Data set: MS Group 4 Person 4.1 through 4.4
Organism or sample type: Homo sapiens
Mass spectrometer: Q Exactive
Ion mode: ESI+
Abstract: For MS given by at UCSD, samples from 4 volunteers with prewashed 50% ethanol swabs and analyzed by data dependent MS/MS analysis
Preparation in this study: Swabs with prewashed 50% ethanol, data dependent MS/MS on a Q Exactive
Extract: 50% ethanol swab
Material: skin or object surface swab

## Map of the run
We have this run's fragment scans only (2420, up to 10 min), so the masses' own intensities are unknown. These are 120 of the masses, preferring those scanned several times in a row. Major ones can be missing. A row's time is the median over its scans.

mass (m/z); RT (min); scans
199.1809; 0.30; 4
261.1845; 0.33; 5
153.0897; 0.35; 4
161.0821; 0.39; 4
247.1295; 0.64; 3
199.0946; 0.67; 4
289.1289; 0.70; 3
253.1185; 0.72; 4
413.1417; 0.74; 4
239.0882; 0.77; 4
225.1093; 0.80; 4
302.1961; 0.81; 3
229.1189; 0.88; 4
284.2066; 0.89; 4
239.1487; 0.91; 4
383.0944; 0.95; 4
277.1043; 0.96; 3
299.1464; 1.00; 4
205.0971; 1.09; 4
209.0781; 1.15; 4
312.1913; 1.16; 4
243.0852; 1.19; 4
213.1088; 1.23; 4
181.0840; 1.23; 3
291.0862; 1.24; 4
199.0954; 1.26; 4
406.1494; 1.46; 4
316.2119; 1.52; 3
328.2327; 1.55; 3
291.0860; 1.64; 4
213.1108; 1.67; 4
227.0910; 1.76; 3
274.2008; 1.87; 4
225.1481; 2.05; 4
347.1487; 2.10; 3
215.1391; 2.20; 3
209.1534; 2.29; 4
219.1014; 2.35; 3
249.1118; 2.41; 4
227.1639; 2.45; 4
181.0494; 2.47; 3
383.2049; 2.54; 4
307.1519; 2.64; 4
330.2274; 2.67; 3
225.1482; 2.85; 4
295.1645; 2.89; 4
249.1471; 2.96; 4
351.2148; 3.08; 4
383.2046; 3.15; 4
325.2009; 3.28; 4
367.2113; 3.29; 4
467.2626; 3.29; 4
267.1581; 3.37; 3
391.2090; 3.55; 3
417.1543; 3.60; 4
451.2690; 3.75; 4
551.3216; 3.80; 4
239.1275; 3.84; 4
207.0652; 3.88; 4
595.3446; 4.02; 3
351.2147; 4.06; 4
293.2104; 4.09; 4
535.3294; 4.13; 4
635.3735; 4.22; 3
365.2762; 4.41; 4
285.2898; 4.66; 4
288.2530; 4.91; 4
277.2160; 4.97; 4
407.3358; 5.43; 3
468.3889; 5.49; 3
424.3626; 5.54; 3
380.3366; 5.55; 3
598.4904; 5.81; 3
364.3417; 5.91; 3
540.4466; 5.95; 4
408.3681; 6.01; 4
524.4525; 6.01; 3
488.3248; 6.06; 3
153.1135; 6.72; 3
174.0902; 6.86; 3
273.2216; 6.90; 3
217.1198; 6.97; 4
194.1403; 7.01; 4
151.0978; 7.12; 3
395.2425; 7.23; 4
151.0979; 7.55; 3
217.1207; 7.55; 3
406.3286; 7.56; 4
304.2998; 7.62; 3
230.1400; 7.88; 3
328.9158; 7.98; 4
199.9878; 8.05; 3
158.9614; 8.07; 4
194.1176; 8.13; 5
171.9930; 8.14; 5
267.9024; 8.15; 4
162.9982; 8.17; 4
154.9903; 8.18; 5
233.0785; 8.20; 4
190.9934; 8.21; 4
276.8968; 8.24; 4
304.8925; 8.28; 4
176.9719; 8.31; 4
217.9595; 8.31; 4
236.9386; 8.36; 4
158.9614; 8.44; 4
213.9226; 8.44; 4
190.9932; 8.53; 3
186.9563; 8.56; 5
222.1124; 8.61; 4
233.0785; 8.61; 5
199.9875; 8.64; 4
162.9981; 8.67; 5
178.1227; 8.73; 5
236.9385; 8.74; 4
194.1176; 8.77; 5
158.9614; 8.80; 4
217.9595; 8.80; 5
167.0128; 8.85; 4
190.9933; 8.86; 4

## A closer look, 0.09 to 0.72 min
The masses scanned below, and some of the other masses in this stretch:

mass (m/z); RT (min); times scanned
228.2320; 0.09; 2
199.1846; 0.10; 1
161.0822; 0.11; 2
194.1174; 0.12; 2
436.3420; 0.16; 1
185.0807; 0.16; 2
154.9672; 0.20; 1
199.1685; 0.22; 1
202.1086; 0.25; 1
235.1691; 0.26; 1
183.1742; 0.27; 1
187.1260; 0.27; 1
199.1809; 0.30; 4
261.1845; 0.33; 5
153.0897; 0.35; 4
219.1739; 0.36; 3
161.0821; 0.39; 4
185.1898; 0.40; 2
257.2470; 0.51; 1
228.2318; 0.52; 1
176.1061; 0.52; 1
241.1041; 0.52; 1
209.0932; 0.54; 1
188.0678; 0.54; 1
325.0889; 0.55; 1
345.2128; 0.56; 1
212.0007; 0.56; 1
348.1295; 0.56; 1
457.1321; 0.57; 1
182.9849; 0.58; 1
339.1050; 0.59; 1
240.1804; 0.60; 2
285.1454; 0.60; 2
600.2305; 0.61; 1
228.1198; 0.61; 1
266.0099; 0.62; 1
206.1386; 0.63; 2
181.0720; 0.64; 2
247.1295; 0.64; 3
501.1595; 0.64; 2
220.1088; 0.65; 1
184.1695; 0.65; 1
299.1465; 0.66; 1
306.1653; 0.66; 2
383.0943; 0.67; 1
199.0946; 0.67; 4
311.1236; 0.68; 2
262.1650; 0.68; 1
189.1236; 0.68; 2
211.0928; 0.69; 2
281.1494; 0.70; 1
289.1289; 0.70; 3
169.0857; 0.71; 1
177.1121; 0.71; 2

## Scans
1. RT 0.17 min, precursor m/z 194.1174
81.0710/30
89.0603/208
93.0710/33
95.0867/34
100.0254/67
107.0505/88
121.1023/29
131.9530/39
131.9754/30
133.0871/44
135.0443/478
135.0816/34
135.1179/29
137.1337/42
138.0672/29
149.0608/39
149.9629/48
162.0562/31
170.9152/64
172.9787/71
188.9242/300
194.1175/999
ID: The ion is C11H16NO2+. Confidence 0.99.

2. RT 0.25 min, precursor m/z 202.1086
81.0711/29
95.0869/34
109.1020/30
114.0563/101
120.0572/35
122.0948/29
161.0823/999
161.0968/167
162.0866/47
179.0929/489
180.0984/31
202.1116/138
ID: The ion is C10H12N5+. Confidence 0.99.

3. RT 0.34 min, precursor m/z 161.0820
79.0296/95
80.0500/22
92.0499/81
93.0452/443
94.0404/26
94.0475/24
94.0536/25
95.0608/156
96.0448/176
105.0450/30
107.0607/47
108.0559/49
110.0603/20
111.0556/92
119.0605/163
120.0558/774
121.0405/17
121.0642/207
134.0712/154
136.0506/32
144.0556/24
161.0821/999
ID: Peaks explained: 120.0558 C6H6N3+, 119.0605 C7H7N2+, 95.0608 C5H7N2+, 93.0452 C5H5N2+. The ion is C8H9N4+. Confidence 1.00.

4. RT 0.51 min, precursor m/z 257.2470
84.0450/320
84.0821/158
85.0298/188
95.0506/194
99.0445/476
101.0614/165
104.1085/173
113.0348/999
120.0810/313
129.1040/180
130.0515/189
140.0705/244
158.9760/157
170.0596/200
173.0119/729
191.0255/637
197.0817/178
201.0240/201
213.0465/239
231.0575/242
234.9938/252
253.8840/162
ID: No confident match or formula.

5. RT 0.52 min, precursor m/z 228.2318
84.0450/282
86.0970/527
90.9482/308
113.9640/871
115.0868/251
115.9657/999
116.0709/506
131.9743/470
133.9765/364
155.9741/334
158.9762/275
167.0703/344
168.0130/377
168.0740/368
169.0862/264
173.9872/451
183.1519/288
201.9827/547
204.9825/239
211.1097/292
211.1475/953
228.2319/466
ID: Likely inorganic or metal-containing ion. A better scan would help confirm this. Confidence 0.78.

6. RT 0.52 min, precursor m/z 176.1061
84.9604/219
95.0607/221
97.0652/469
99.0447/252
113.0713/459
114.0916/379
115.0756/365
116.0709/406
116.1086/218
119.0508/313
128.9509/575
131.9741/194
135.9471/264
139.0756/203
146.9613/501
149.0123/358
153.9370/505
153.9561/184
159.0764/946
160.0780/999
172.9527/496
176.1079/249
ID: Best ion formula, uncertain: C11H14NO+. A better scan would help confirm this. Much of the strong signal is not assigned to this ion.

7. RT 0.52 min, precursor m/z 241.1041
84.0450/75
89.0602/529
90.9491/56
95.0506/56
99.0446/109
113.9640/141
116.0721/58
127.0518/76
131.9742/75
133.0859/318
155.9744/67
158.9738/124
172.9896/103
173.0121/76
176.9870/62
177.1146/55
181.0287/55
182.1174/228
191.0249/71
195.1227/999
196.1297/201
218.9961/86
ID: Low-mass fragments fit 133.0859 C6H13O3+, 99.0446 C5H7O2+, 89.0602 C4H9O2+. Commonly read as 133.0859 (polyethylene glycol unit), 89.0602 (polyethylene glycol unit), though other structures fit.

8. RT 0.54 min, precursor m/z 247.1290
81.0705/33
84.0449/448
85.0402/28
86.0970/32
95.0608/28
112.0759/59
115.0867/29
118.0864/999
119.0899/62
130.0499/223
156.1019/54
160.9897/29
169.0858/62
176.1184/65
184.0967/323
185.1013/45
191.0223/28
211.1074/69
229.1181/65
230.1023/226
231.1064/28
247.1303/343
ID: Precursor loses NH3 to 230.1023, C5H7NO3 to 118.0864. Fragment formulas: 118.0864 C5H12NO2+, 84.0449 C4H6NO+. Tentatively gamma-glutamylvaline, CC(C)C(NC(=O)CCC(N)C(=O)O)C(=O)O (C10H18N2O5, [M+H]+). Confidence 0.70.
Chance of each structure for C10H18N2O5 [M+H]+:
- gamma-glutamylvaline, CC(C)C(NC(=O)CCC(N)C(=O)O)C(=O)O 0.70
- 2-amino-5-[[(1S)-1-carboxybutyl]amino]-5-oxopentanoic acid, CCCC(NC(=O)CCC(N)C(=O)O)C(=O)O 0.08
- none of these 0.22

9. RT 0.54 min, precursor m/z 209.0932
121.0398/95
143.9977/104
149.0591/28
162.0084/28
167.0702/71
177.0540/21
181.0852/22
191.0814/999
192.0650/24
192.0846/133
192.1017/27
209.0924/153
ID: Likely calcium adduct ion: CaC7H18N2ONa+. Confidence 0.62.

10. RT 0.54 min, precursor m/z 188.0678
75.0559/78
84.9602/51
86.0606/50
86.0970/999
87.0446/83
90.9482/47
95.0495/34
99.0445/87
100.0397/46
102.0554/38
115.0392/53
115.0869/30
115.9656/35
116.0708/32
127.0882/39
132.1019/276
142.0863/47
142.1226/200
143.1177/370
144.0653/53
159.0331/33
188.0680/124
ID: The ion is C9H11NNaO2+. This ion alone may not settle the call. Much of the strong signal is not assigned to this ion.

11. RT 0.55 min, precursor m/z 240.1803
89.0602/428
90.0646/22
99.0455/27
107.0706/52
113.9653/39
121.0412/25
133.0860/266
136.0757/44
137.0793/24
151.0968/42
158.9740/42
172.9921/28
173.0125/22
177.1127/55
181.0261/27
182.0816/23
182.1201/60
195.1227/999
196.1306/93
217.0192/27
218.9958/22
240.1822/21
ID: Precursor loses C2H7N to 195.1227. Fragment formulas: 195.1227 C8H19O5+, 177.1127 C8H17O4+, 151.0968 C6H15O4+, 107.0706 C4H11O3+, 89.0602 C4H9O2+. [M+NH4]+ of C10H22O5, probably 3,6,9,12-Tetraoxatetradecan-1-ol, CCOCCOCCOCCOCCO. Confidence 0.71.
Chance of each structure for C10H22O5 [M+NH4]+:
- 3,6,9,12-Tetraoxatetradecan-1-ol, CCOCCOCCOCCOCCO 0.71
- none of these 0.29

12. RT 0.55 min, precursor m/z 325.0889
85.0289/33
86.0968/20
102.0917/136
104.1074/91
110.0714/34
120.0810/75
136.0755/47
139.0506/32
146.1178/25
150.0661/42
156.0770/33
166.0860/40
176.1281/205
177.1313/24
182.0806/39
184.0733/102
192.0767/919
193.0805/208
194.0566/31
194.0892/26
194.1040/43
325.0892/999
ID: Best ion formula, uncertain: C13H18NaO8+. A better scan would help confirm this. Confidence 0.84.

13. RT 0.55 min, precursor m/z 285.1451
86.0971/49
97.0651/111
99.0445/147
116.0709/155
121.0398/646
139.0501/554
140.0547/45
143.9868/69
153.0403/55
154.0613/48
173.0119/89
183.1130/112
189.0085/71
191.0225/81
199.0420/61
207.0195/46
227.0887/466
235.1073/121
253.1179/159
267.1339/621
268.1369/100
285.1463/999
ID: Precursor loses H2O to 267.1339. Ranked ion formulas (unconfirmed): C13H21N2O5+, score 0.71. The first would be C13H20N2O5 as [M+H]+. Under C13H21N2O5+: fragments: 267.1339 C13H19N2O4+, 253.1179 C12H17N2O4+, 139.0501 C6H7N2O2+, 121.0398 C6H5N2O+.

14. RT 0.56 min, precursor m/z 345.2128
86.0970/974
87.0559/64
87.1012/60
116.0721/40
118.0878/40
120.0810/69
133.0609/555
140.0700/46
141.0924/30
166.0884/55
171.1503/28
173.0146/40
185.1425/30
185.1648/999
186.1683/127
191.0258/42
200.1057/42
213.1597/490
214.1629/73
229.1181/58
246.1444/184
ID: C15H29N4O5+; most likely C15H28N4O5 as [M+H]+. No structure assigned. Confidence 0.96.
Chance of each structure for C15H28N4O5 [M+H]+:
- Val-Leu-Asn, CC(C)CC(NC(=O)C(N)C(C)C)C(=O)NC(CC(N)=O)C(=O)O 0.21
- Val-Ile-Asn, CCC(C)C(NC(=O)C(N)C(C)C)C(=O)NC(CC(N)=O)C(=O)O 0.08
- none of these 0.71

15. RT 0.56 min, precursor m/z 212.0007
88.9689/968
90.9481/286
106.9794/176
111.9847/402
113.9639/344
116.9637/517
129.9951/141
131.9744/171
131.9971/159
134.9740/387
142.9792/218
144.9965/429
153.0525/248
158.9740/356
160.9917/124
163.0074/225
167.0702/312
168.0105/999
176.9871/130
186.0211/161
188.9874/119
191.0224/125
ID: Likely iron adduct ion: FeC7H10NO3+. Confidence 0.93.

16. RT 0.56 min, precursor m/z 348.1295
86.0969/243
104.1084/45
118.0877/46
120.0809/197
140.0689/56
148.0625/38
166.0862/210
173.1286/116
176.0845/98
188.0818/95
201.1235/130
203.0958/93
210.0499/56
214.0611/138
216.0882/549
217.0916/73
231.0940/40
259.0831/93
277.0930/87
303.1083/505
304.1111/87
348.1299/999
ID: Precursor loses CH3NO to 303.1083, C5H8O4 to 216.0882. Fragment formulas: 303.1083 C14H15N4O4+, 216.0882 C10H10N5O+, 214.0611 C11H8N3O2+, 166.0862 C9H12NO2+, 120.0809 C8H10N+, 86.0969 C5H12N+. Tentatively Kinetin Riboside, OCC1OC(n2cnc3c(NCc4ccco4)ncnc32)C(O)C1O (C15H17N5O5, [M+H]+). Confidence 0.53.
Chance of each structure for C15H17N5O5 [M+H]+:
- Kinetin Riboside, OCC1OC(n2cnc3c(NCc4ccco4)ncnc32)C(O)C1O 0.53
- none of these 0.47

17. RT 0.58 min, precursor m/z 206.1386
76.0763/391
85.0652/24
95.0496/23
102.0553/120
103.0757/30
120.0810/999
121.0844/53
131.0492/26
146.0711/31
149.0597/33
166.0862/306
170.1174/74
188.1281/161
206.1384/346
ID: Precursor loses H2O to 188.1281. Fragments: 188.1281 C9H18NO3+, 120.0810 C8H10N+, 102.0553 C4H8NO2+, 76.0763 C3H10NO+. [M+H]+ of C9H19NO4, probably Dexpanthenol, CC(C)(CO)C(O)C(=O)NCCCO. Confidence 0.74.
Chance of each structure for C9H19NO4 [M+H]+:
- Dexpanthenol, CC(C)(CO)C(O)C(=O)NCCCO 0.74
- none of these 0.26

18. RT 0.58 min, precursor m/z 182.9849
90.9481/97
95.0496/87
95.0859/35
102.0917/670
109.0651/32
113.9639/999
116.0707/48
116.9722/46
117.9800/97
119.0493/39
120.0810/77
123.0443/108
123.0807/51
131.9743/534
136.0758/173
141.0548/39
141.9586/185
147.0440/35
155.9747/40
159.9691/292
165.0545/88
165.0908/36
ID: Likely iron adduct ion: FeC5H7N2O2+. Confidence 0.70.

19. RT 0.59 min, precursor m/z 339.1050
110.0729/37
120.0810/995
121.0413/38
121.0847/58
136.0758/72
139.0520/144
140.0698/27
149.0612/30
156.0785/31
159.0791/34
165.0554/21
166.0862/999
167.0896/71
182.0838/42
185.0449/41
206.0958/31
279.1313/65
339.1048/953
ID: Low-mass fragments fit 136.0758 C8H10NO+, 120.0810 C8H10N+. Commonly read as 120.0810 (phenylalanine immonium), though other structures fit.

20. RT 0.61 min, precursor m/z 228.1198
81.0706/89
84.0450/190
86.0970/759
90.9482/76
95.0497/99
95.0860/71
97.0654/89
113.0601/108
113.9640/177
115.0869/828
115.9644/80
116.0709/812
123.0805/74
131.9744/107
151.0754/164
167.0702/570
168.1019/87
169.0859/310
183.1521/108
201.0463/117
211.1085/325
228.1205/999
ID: The ion is C9H19NNaO4+. This ion alone may not settle the call. Confidence 0.90.

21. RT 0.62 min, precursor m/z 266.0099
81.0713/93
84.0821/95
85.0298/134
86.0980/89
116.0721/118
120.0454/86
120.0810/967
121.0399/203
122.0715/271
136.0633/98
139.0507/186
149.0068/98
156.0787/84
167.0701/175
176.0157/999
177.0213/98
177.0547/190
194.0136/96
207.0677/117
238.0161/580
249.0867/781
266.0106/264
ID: Precursor loses CO to 238.0161.

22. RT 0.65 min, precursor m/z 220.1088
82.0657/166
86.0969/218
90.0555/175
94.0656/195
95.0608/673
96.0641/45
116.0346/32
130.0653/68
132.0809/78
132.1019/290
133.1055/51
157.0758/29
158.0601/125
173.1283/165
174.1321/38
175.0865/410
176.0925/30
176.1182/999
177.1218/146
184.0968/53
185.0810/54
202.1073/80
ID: Precursor loses CO2 to 176.1182, CH3NO to 175.0865. Fragments: 176.1182 C10H14N3+, 175.0865 C10H11N2O+, 95.0608 C5H7N2+. C11H14N3O2+; most likely C11H13N3O2 as [M+H]+. No structure assigned. Confidence 0.78.

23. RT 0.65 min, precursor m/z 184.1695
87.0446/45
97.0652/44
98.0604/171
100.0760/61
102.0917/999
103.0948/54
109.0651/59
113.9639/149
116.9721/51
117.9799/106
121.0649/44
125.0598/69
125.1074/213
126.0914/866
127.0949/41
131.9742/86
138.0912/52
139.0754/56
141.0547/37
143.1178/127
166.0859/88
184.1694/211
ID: Peaks explained: 126.0914 C7H12NO+, 102.0917 C5H12NO+. Best ion formula, uncertain: C11H22NO+. Confidence 0.81.

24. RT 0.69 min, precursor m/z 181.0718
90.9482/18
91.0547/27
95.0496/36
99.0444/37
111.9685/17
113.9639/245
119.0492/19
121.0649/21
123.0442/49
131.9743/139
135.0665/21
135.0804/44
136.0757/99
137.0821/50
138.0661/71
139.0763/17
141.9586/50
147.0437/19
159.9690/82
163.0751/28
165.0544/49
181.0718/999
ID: Precursor loses HNCO to 138.0661, CO2 to 137.0821. Peaks explained: 138.0661 C6H8N3O+, 137.0821 C6H9N4+, 99.0444 C5H7O2+. Best ion formula, uncertain: C7H9N4O2+.

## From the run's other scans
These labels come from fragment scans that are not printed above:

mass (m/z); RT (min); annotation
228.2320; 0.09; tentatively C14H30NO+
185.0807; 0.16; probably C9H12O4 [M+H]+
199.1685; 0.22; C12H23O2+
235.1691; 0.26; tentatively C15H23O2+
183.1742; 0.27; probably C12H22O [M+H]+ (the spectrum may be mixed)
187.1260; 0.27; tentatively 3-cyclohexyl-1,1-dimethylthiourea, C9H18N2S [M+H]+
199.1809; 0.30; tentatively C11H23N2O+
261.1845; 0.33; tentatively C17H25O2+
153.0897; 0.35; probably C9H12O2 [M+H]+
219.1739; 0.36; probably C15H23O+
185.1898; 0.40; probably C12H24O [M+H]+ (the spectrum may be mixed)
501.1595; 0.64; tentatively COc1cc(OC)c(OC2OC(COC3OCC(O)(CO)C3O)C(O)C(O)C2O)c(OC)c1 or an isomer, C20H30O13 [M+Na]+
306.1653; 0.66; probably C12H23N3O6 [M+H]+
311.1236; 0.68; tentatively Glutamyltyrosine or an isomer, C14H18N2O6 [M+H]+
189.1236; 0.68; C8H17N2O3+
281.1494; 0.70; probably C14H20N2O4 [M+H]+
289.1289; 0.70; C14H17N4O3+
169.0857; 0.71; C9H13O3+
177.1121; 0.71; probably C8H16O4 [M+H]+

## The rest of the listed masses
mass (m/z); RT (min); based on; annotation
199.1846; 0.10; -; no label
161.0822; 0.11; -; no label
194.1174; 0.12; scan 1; C11H16NO2+
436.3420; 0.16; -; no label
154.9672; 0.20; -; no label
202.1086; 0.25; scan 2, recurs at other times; C10H12N5+ (perhaps background, or a peak's tail)
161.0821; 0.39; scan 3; C8H9N4+
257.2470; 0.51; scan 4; no label
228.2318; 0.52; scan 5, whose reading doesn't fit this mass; no label
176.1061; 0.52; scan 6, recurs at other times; tentatively C11H14NO+ (the spectrum may be mixed) (perhaps background, or a peak's tail)
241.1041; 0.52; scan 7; no label
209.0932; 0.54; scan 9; probably a calcium adduct ion
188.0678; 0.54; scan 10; probably C9H11NNaO2+ (the spectrum may be mixed)
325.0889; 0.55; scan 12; tentatively C13H18NaO8+
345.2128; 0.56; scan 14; probably C15H28N4O5 [M+H]+
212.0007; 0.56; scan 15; probably an iron adduct ion
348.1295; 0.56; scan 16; tentatively Kinetin Riboside, C15H17N5O5 [M+H]+
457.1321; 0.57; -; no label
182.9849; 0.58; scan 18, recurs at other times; probably an iron adduct ion (perhaps background, or a peak's tail)
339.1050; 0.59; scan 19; no label
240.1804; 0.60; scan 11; likely 3,6,9,12-Tetraoxatetradecan-1-ol, C10H22O5 [M+NH4]+, usually a lab contaminant
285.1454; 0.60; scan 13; no label
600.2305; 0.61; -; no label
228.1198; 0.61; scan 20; probably C9H19NNaO4+
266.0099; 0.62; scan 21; no label
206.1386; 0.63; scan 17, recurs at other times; likely Dexpanthenol, C9H19NO4 [M+H]+ (perhaps background, or a peak's tail)
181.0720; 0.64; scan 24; tentatively C7H9N4O2+
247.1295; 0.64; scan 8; tentatively gamma-glutamylvaline, C10H18N2O5 [M+H]+
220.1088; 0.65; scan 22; probably C11H13N3O2 [M+H]+
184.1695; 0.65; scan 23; tentatively C11H22NO+
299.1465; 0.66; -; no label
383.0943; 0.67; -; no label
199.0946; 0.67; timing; probably [M+Na]+ of the molecule that gives 177.1121 (C8H16O4)
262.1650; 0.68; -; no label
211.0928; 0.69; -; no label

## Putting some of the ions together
- At 0.71 min, 2 masses probably come from one molecule, C8H16O4: 177.1121 [M+H]+ and 199.0946 [M+Na]+.